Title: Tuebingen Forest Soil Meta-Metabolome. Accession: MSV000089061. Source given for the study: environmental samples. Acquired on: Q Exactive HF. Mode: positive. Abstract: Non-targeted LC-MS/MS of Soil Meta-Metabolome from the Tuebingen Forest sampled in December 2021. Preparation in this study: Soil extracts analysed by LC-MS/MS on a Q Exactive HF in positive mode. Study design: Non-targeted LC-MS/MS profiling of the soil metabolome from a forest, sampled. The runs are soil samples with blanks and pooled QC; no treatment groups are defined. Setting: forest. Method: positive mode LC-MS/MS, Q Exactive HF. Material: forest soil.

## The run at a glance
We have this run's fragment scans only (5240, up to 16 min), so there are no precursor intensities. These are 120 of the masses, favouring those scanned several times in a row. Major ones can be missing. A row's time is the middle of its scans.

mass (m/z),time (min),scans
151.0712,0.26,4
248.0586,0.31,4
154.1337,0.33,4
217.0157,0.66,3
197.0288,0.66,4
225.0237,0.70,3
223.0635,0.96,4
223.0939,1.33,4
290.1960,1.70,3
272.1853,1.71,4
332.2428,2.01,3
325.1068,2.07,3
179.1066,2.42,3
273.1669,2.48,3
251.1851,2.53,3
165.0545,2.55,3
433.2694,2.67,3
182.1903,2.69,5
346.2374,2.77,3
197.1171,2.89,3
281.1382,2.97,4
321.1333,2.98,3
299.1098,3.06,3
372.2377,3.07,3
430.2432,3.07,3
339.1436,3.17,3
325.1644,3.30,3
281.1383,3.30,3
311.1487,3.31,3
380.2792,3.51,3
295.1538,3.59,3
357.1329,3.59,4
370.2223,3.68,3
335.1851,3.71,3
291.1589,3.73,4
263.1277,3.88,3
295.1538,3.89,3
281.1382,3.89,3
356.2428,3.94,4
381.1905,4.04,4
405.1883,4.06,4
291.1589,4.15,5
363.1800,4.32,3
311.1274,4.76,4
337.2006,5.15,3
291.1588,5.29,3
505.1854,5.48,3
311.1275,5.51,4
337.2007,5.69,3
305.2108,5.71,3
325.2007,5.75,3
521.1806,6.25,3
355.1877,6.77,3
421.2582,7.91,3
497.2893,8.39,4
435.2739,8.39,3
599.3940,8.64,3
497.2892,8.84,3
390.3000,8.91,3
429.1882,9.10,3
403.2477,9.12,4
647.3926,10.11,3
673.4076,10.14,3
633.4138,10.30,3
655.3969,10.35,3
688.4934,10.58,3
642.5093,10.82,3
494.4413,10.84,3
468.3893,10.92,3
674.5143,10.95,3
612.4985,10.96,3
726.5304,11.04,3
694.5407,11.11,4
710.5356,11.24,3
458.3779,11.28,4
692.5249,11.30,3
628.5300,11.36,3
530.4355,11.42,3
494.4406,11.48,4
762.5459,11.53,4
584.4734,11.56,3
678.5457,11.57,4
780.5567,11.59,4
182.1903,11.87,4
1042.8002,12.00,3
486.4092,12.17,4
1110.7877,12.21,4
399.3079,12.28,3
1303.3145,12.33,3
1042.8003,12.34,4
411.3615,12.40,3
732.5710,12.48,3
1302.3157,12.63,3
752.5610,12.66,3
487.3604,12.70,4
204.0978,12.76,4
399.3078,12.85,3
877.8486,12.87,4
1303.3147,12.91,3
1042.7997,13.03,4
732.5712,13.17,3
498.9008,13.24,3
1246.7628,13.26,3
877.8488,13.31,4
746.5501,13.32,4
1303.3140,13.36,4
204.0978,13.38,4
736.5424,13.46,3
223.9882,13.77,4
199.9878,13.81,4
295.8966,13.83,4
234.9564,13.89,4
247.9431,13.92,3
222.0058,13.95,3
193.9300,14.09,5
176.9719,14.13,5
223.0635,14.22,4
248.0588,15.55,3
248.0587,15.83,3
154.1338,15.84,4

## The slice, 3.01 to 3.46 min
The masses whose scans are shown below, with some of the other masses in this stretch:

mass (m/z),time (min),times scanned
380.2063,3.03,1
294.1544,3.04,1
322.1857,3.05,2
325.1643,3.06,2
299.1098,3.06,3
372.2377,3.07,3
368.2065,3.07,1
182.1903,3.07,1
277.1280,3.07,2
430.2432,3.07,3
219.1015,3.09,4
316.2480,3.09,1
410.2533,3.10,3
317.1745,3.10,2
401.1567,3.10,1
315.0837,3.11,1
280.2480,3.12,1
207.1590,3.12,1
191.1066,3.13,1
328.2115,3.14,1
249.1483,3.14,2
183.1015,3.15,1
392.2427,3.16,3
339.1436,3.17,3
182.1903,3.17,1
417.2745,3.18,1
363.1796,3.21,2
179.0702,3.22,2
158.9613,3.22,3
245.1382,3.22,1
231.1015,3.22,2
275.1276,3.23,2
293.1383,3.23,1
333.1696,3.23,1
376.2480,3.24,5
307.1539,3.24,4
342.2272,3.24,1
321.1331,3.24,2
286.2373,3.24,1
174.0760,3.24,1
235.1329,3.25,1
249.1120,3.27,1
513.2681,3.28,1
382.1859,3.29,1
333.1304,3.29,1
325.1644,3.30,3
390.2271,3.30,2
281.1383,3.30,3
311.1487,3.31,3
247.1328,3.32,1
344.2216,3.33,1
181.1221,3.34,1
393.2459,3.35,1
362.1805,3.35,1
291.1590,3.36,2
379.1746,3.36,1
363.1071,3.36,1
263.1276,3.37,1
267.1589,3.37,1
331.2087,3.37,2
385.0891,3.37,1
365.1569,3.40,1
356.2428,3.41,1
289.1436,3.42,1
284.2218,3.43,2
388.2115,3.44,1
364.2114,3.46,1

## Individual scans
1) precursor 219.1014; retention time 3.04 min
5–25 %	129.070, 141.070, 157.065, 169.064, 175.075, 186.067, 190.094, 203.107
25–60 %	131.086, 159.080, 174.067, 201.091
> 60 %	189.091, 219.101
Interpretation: Ion formula C13H15O3+; adduct and structure open. Estimated probability 1.00.
Peak assignments:
  219.101 = C13H15O3+ (precursor)
  201.091 = C13H13O2+
  189.091 = C12H13O2+
  186.067 = C12H10O2+•
  175.075 = C11H11O2+
  174.067 = C11H10O2+•
  169.064 = C12H9O+
  159.080 = C11H11O+
  157.065 = C11H9O+
  141.070 = C11H9+
  129.070 = C10H9+

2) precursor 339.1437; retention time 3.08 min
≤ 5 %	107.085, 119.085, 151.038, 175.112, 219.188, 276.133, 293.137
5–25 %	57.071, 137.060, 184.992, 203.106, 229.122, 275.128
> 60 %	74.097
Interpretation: C17H23O7+; most likely C17H22O7 as [M+H]+. No structure assigned. Some main peaks are unassigned, so the spectrum may be mixed.

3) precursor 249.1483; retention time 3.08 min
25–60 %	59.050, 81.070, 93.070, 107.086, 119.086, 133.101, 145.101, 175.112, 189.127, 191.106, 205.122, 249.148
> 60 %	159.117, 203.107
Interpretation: C15H21O3+; most likely C15H20O3 as [M+H]+. No structure assigned. This scan alone may not settle the call. Estimated probability 0.82.
Chance of each structure for C15H20O3 [M+H]+:
  0.17 Eremofortin B, CC(C)=C1CC2(C)C(=CC1=O)C1OC1C(O)C2C (in silico)
  0.83 not listed
Peak assignments:
  249.148 = C15H21O3+ (precursor)
  205.122 = C13H17O2+
  203.107 = C13H15O2+
  191.106 = C12H15O2+
  189.127 = C13H17O+
  175.112 = C12H15O+
  119.086 = C9H11+
  107.086 = C8H11+
  93.070 = C7H9+
  81.070 = C6H9+
  59.050 = C3H7O+

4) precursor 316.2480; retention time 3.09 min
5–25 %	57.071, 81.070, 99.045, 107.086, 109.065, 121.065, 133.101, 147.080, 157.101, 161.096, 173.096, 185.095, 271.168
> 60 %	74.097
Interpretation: Best ion formula, uncertain: C17H34NO4+. Estimated probability 0.64.
Peak assignments:
  173.096 = C12H13O+
  161.096 = C11H13O+
  121.065 = C8H9O+
  109.065 = C7H9O+
  107.086 = C8H11+
  99.045 = C5H7O2+
  81.070 = C6H9+
  57.071 = C4H9+

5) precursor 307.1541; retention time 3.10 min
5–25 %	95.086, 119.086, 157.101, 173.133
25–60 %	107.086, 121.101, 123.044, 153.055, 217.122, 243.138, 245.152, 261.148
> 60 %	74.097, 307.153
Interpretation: C17H23O5+; most likely C17H22O5 as [M+H]+. No structure assigned. Estimated probability 0.91.
Peak assignments:
  307.153 = C17H23O5+ (precursor)
  243.138 = C16H19O2+
  217.122 = C14H17O2+
  153.055 = C8H9O3+
  123.044 = C7H7O2+
  119.086 = C9H11+
  107.086 = C8H11+
  95.086 = C7H11+

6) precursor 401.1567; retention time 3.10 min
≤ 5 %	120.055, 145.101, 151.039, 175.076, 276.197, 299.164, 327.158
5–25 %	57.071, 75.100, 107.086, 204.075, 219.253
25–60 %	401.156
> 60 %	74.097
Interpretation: Best ion formula, uncertain: C20H26NaO7+. This ion alone may not settle the call. Some main peaks are unassigned, so the spectrum may be mixed.

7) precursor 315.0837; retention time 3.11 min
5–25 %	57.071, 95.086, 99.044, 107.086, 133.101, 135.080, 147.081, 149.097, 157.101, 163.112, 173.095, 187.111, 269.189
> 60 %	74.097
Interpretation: Best ion formula, uncertain: C12H20KO7+. This ion alone may not settle the call. Some main peaks are unassigned, so the spectrum may be mixed.

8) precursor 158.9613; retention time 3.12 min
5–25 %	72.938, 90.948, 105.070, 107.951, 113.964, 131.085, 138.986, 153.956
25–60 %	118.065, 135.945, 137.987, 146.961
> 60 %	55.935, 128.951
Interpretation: Likely inorganic or metal-containing ion. Estimated probability 0.80.

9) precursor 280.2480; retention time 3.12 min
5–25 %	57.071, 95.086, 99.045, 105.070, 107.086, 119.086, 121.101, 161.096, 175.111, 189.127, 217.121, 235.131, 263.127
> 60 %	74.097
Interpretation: Best ion formula, uncertain: C14H34NO4+. The call may need more than this one scan. Estimated probability 0.68.
Peak assignments:
  119.086 = C9H11+
  107.086 = C8H11+
  105.070 = C8H9+
  99.045 = C5H7O2+
  95.086 = C7H11+
  57.071 = C4H9+

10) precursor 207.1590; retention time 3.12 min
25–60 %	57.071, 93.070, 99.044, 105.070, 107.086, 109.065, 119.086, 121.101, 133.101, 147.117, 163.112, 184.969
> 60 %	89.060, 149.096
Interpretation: Best ion formula, uncertain: C10H23O4+. Estimated probability 0.87.
Chance of each structure for C10H22O4 [M+H]+:
  0.25 Triethylene glycol monobutyl ether, CCCCOCCOCCOCCO
  0.75 not listed
Peak assignments:
  119.086 = C9H11+
  109.065 = C7H9O+
  107.086 = C8H11+
  105.070 = C8H9+
  99.044 = C5H7O2+
  93.070 = C7H9+
  89.060 = C4H9O2+
  57.071 = C4H9+

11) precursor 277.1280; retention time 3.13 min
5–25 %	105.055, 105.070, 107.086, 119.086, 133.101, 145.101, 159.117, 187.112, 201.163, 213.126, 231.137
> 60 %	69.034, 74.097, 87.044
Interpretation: [M+H]+ of C12H20O7; a weak lead is 3R-[3R-(3R-Hydroxybutyryloxy)-butyryloxy)buteric acid, CC(O)CC(=O)OC(C)CC(=O)OC(C)CC(=O)O or something close to it. Estimated probability 0.50.
Chance of each structure for C12H20O7 [M+H]+:
  0.29 3R-[3R-(3R-Hydroxybutyryloxy)-butyryloxy)buteric acid, CC(O)CC(=O)OC(C)CC(=O)OC(C)CC(=O)O
  0.71 not listed
Peak assignments:
  119.086 = C9H11+
  107.086 = C8H11+
  105.070 = C8H9+
  105.055 = C4H9O3+
  87.044 = C4H7O2+
  69.034 = C4H5O+

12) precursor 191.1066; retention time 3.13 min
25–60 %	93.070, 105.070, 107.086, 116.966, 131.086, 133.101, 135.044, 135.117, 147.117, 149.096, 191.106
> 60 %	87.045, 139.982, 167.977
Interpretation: Best ion formula, uncertain: C12H15O2+. Estimated probability 0.79.
Peak assignments:
  191.106 = C12H15O2+ (precursor)
  135.044 = C8H7O2+
  107.086 = C8H11+
  105.070 = C8H9+
  93.070 = C7H9+
  87.045 = C4H7O2+

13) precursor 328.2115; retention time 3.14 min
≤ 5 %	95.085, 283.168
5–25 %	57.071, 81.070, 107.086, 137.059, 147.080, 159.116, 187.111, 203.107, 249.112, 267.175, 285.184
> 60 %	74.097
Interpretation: Best ion formula, uncertain: C17H30NO5+. Estimated probability 0.59.
Peak assignments:
  137.059 = C8H9O2+
  107.086 = C8H11+
  95.085 = C7H11+
  81.070 = C6H9+
  57.071 = C4H9+

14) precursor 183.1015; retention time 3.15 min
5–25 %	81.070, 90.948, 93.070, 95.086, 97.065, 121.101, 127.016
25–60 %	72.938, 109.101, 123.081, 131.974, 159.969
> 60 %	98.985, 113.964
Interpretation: C10H15O3+; most likely C10H14O3 as [M+H]+. No structure assigned.

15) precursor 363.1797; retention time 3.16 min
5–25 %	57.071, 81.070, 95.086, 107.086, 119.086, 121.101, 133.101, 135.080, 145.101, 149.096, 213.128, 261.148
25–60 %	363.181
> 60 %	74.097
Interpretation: Ion formula C20H27O6+; adduct and structure open. Estimated probability 1.00.
Peak assignments:
  363.181 = C20H27O6+ (precursor)
  261.148 = C16H21O3+
  213.128 = C15H17O+
  135.080 = C9H11O+
  119.086 = C9H11+
  107.086 = C8H11+
  95.086 = C7H11+
  81.070 = C6H9+
  57.071 = C4H9+

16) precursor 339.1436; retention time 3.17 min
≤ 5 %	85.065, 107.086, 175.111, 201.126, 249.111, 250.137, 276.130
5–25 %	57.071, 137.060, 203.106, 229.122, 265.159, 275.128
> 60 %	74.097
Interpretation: C17H23O7+; most likely C17H22O7 as [M+H]+. No structure assigned. Some main peaks are unassigned, so the spectrum may be mixed.

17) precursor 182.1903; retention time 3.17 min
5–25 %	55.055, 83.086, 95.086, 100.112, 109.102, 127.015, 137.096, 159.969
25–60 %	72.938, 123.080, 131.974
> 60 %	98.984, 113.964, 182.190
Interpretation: Best ion formula, uncertain: C12H24N+. Some main peaks are unassigned, so the spectrum may be mixed.

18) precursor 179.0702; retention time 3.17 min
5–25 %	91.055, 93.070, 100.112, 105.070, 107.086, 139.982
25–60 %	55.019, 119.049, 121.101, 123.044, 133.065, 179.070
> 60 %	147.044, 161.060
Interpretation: Likely Coniferyl aldehyde, COc1cc(C=CC=O)ccc1O or a close isomer (C10H10O3, [M+H]+). Estimated probability 0.74. Class: Phenols.
Chance of each structure for C10H10O3 [M+H]+:
  0.37 Coniferyl aldehyde, COc1cc(C=CC=O)ccc1O
  0.07 3-(3-hydroxy-4-methoxyphenyl)prop-2-enal, COc1ccc(C=CC=O)cc1O
  0.04 3-(2-hydroxy-3-methoxyphenyl)prop-2-enal, COc1cccc(C=CC=O)c1O
  0.52 not listed
Peak assignments:
  179.070 = C10H11O3+ (precursor)
  161.060 = C10H9O2+
  147.044 = C9H7O2+
  133.065 = C9H9O+
  123.044 = C7H7O2+
  119.049 = C8H7O+
  107.086 = C8H11+
  105.070 = C8H9+
  93.070 = C7H9+
  91.055 = C7H7+
  55.019 = C3H3O+

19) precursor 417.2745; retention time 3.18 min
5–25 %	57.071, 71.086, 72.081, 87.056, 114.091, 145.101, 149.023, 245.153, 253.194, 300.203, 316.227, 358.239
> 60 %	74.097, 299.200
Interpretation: Ion formula C24H37N2O4+; adduct and structure open. This ion alone may not settle the call. Estimated probability 0.97.
Peak assignments:
  358.239 = C22H32NO3+
  316.227 = C20H30NO2+
  299.200 = C20H27O2+
  253.194 = C19H25+
  245.153 = C16H21O2+
  149.023 = C8H5O3+
  114.091 = C6H12NO+
  87.056 = C3H7N2O+
  74.097 = C4H12N+
  72.081 = C4H10N+
  71.086 = C5H11+
  57.071 = C4H9+

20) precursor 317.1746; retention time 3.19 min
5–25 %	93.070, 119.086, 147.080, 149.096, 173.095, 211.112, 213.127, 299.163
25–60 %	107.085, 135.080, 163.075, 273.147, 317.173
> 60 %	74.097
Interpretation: Ion formula C19H25O4+; adduct and structure open. Estimated probability 1.00.
Peak assignments:
  317.173 = C19H25O4+ (precursor)
  213.127 = C15H17O+
  211.112 = C15H15O+
  173.095 = C12H13O+
  163.075 = C10H11O2+
  135.080 = C9H11O+
  119.086 = C9H11+
  107.085 = C8H11+
  93.070 = C7H9+

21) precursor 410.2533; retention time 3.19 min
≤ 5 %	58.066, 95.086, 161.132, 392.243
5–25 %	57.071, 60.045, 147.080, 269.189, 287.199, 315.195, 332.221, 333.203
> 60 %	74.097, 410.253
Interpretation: Ion formula C22H36NO6+; adduct and structure open. Estimated probability 0.99.
Peak assignments:
  410.253 = C22H36NO6+ (precursor)
  392.243 = C22H34NO5+
  332.221 = C20H30NO3+
  269.189 = C19H25O+
  161.132 = C12H17+
  95.086 = C7H11+
  74.097 = C4H12N+
  60.045 = C2H6NO+
  58.066 = C3H8N+
  57.071 = C4H9+

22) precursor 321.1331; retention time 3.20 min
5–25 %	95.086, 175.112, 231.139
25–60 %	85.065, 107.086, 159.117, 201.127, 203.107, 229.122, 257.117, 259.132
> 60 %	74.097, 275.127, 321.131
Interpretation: Comes out with scan 2, and the two masses fit one molecule, C17H22O7, as [M+H]+ there and [M+H-H2O]+ here. Without that clue: Precursor loses CH2O2 to 275.127, CH2O2 + H2O to 257.117. By mass alone: 107.086 C8H11+, 95.086 C7H11+, 85.065 C5H9O+.

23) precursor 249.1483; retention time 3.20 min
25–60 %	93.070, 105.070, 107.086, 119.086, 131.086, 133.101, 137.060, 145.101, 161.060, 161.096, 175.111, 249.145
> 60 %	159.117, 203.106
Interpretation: Best ion formula, uncertain: C15H21O3+. Estimated probability 0.88.
Peak assignments:
  203.106 = C13H15O2+
  175.111 = C12H15O+
  161.096 = C11H13O+
  161.060 = C10H9O2+
  137.060 = C8H9O2+
  119.086 = C9H11+
  107.086 = C8H11+
  105.070 = C8H9+
  93.070 = C7H9+

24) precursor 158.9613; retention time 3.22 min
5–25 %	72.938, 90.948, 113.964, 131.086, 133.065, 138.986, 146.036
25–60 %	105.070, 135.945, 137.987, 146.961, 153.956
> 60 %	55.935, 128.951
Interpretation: Likely salt cluster ion. Estimated probability 0.80.

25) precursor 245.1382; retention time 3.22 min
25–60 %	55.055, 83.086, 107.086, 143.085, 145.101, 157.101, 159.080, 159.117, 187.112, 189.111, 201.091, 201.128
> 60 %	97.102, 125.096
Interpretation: Ion formula C12H21O5+; adduct and structure open. Estimated probability 0.97.
Peak assignments:
  189.111 = C9H17O4+
  159.080 = C11H11O+
  143.085 = C11H11+
  125.096 = C8H13O+
  107.086 = C8H11+
  97.102 = C7H13+
  83.086 = C6H11+
  55.055 = C4H7+

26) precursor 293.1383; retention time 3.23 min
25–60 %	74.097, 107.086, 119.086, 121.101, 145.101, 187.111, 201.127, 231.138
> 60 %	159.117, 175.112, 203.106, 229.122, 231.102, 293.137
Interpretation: Ion formula C16H21O5+; adduct and structure open. Estimated probability 1.00.
Peak assignments:
  293.137 = C16H21O5+ (precursor)
  231.138 = C15H19O2+
  231.102 = C14H15O3+
  229.122 = C15H17O2+
  203.106 = C13H15O2+
  201.127 = C14H17O+
  187.111 = C13H15O+
  175.112 = C12H15O+
  119.086 = C9H11+
  107.086 = C8H11+

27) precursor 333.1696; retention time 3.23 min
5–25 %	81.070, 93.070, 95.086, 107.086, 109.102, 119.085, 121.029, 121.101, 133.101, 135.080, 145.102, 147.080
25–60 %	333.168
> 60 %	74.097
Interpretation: C19H25O5+; most likely C19H24O5 as [M+H]+. No structure assigned. Estimated probability 0.77.
Peak assignments:
  333.168 = C19H25O5+ (precursor)
  135.080 = C9H11O+
  121.029 = C7H5O2+
  119.085 = C9H11+
  109.102 = C8H13+
  107.086 = C8H11+
  95.086 = C7H11+
  93.070 = C7H9+
  81.070 = C6H9+

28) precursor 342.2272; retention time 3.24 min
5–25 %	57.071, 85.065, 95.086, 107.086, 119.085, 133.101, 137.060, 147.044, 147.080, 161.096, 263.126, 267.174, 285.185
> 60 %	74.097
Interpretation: Best ion formula, uncertain: C18H32NO5+. Estimated probability 0.79.
Peak assignments:
  161.096 = C11H13O+
  147.044 = C9H7O2+
  137.060 = C8H9O2+
  119.085 = C9H11+
  107.086 = C8H11+
  95.086 = C7H11+
  85.065 = C5H9O+
  57.071 = C4H9+

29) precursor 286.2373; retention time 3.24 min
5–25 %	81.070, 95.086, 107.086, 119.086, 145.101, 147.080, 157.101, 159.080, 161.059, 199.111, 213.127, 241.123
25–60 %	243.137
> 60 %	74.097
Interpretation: Best ion formula, uncertain: C16H32NO3+. Some main peaks are unassigned, so the spectrum may be mixed.

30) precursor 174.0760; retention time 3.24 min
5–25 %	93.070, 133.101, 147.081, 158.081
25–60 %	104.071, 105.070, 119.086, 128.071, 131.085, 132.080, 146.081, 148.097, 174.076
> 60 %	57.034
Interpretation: Ion formula C7H12NO4+; adduct and structure open.

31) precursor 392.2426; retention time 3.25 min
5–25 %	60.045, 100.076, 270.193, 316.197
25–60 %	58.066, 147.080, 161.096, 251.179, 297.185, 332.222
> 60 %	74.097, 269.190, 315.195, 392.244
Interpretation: Ion formula C22H34NO5+; adduct and structure open. Estimated probability 1.00. Class: Prenol lipids.
Peak assignments:
  392.244 = C22H34NO5+ (precursor)
  332.222 = C20H30NO3+
  315.195 = C20H27O3+
  297.185 = C20H25O2+
  269.190 = C19H25O+
  251.179 = C19H23+
  161.096 = C11H13O+

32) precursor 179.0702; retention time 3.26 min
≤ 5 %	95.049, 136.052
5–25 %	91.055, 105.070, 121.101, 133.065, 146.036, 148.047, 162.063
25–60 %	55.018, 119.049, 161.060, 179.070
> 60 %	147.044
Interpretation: Level 2: Coniferyl aldehyde | C10H10O3 | [M+H]+ | COc1cc(C=CC=O)ccc1O A positional isomer or stereoisomer could give the same spectrum.
Peak assignments:
  179.070 = C10H11O3+ (precursor)
  161.060 = C10H9O2+
  147.044 = C9H7O2+ coumaroyl acylium
  133.065 = C9H9O+
  119.049 = C8H7O+
  105.070 = C8H9+
  95.049 = C6H7O+
  91.055 = C7H7+ benzyl/tropylium
  55.018 = C3H3O+

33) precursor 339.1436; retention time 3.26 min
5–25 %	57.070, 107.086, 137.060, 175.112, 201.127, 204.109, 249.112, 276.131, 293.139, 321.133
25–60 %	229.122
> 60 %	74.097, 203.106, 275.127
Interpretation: C17H23O7+; most likely C17H22O7 as [M+H]+. No structure assigned. Estimated probability 0.91.
Peak assignments:
  321.133 = C17H21O6+
  293.139 = C16H21O5+
  275.127 = C16H19O4+
  249.112 = C14H17O4+
  229.122 = C15H17O2+
  203.106 = C13H15O2+
  201.127 = C14H17O+
  175.112 = C12H15O+
  137.060 = C8H9O2+
  107.086 = C8H11+
  57.070 = C4H9+

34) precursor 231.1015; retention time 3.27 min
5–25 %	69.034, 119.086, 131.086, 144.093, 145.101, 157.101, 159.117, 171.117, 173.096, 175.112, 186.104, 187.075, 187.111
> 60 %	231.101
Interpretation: Ion formula C14H15O3+; adduct and structure open. Estimated probability 0.98.
Peak assignments:
  231.101 = C14H15O3+ (precursor)
  187.111 = C13H15O+
  187.075 = C12H11O2+
  186.104 = C13H14O+•
  175.112 = C12H15O+
  173.096 = C12H13O+
  144.093 = C11H12+•
  119.086 = C9H11+
  69.034 = C4H5O+

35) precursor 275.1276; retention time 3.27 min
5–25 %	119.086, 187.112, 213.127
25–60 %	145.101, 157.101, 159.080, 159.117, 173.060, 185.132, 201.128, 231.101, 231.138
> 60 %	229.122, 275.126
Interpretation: Precursor loses CO2 to 231.138, CH2O2 to 229.122, C2H2O3 to 201.128. By mass alone: 159.080 C11H11O+, 119.086 C9H11+.

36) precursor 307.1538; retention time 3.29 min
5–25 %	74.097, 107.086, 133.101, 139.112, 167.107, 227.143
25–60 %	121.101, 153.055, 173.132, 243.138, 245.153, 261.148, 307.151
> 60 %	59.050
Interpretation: Ion formula C17H23O5+; adduct and structure open. Estimated probability 1.00.
Chance of each structure for C17H22O5 [M+H]+:
  0.11 Tenulin, CC1CC2OC(=O)C3(C)C2C(OC3(C)O)C2(C)C(=O)C=CC12
  0.05 CC1CCC23C4C(=O)OC2(C1)OC1OC(=O)C4C1(C)C3(C)C
  0.04 CC1CCC2C(=C3CC3)C(=O)OC3OC4(C)CCC1C32OO4
  0.80 not listed
Peak assignments:
  307.151 = C17H23O5+ (precursor)
  261.148 = C16H21O3+
  243.138 = C16H19O2+
  227.143 = C16H19O+
  167.107 = C10H15O2+
  153.055 = C8H9O3+
  139.112 = C9H15O+
  107.086 = C8H11+
  59.050 = C3H7O+

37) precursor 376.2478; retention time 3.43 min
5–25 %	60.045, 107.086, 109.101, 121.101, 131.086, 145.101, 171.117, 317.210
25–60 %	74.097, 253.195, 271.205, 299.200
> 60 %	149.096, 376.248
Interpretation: Ion formula C22H34NO4+; adduct and structure open. Estimated probability 0.99. Class: Prenol lipids.
Peak assignments:
  376.248 = C22H34NO4+ (precursor)
  299.200 = C20H27O2+
  271.205 = C19H27O+
  253.195 = C19H25+
  109.101 = C8H13+
  107.086 = C8H11+
  74.097 = C4H12N+
  60.045 = C2H6NO+

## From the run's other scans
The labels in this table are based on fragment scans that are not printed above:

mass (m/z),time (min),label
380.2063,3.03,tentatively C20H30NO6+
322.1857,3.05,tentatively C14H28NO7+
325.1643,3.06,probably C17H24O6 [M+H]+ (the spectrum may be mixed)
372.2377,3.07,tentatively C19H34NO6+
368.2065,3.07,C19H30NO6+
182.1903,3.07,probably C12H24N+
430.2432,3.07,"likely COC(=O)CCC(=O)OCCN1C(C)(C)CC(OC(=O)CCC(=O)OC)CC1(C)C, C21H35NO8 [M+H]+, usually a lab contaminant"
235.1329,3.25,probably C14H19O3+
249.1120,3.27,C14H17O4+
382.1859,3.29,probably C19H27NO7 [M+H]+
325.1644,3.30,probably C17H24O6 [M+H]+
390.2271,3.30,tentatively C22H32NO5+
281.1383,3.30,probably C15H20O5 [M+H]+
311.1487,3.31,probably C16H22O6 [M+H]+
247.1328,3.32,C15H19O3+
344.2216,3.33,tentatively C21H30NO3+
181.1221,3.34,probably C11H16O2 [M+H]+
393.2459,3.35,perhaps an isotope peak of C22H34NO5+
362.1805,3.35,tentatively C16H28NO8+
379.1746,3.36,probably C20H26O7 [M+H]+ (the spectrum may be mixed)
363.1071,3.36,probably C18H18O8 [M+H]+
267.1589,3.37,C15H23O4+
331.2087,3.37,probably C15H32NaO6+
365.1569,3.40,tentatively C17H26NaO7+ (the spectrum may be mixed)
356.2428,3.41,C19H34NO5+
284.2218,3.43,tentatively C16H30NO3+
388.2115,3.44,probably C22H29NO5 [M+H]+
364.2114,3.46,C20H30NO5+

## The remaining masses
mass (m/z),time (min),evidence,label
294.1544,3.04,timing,probably [M+NH4]+ of the molecule that gives 277.1280 (C12H20O7)
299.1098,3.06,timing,probably [M+Na]+ of the molecule that gives 277.1280 (C12H20O7)
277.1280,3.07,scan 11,"tentatively 3R-[3R-(3R-Hydroxybutyryloxy)-butyryloxy)buteric acid or an isomer, C12H20O7 [M+H]+"
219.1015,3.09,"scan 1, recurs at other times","C13H15O3+ (perhaps background, or a peak's tail)"
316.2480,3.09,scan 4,tentatively C17H34NO4+
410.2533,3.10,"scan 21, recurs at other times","C22H36NO6+ (perhaps background, or a peak's tail)"
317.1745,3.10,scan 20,C19H25O4+
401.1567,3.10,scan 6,tentatively C20H26NaO7+ (the spectrum may be mixed)
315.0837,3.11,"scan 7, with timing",probably [M+K]+ of the molecule that gives 277.1280 (C12H20O7)
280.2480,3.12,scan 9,tentatively C14H34NO4+
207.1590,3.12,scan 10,tentatively C10H23O4+
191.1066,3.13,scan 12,tentatively C12H15O2+
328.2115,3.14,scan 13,tentatively C17H30NO5+
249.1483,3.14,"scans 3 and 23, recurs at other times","probably C15H20O3 [M+H]+ (perhaps background, or a peak's tail)"
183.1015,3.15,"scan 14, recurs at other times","probably C10H14O3 [M+H]+ (perhaps background, or a peak's tail)"
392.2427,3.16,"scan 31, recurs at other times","C22H34NO5+ (perhaps background, or a peak's tail)"
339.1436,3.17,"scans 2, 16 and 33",probably C17H22O7 [M+H]+ (the spectrum may be mixed)
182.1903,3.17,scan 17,tentatively C12H24N+ (the spectrum may be mixed)
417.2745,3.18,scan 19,probably C24H37N2O4+
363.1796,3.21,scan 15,C20H27O6+
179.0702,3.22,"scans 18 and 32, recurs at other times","likely Coniferyl aldehyde or an isomer, C10H10O3 [M+H]+ (perhaps background, or a peak's tail)"
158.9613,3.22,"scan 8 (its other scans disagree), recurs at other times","probably an inorganic or metal-containing ion (perhaps background, or a peak's tail)"
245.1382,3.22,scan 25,C12H21O5+
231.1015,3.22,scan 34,C14H15O3+
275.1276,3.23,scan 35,unknown
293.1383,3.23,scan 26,C16H21O5+
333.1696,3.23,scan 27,probably C19H24O5 [M+H]+
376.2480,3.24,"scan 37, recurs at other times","C22H34NO4+ (perhaps background, or a peak's tail)"
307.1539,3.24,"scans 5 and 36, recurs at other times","probably C17H22O5 [M+H]+ (perhaps background, or a peak's tail)"
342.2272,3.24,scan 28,tentatively C18H32NO5+
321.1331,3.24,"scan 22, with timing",probably [M+H-H2O]+ of the molecule that gives 339.1436 (C17H22O7)
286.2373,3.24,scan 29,tentatively C16H32NO3+ (the spectrum may be mixed)
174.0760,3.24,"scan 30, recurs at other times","probably C7H12NO4+ (perhaps background, or a peak's tail)"
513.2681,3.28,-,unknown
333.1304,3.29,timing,probably [M+Na]+ of the molecule that gives 311.1487 (C16H22O6)
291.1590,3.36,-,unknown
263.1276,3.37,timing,probably [M+H-H2O]+ of the molecule that gives 281.1383 (C15H20O5)
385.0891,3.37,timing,probably [M+Na]+ of the molecule that gives 363.1071 (C18H18O8)
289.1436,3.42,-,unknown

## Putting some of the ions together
- At 3.07 min, 4 masses probably come from one molecule, tentatively 3R-[3R-(3R-Hydroxybutyryloxy)-butyryloxy)buteric acid or an isomer (C12H20O7): 277.1280 [M+H]+, 299.1098 [M+Na]+, 294.1544 [M+NH4]+ and 315.0837 [M+K]+.
- At 3.17 min, 2 masses probably come from one molecule, C17H22O7: 339.1436 [M+H]+ and 321.1331 [M+H-H2O]+.
- At 3.30 min, 2 masses probably come from one molecule, C15H20O5: 281.1383 [M+H]+ and 263.1276 [M+H-H2O]+.
- At 3.31 min, 2 masses probably come from one molecule, C16H22O6: 311.1487 [M+H]+ and 333.1304 [M+Na]+.
- At 3.36 min, 2 masses probably come from one molecule, C18H18O8: 363.1071 [M+H]+ and 385.0891 [M+Na]+.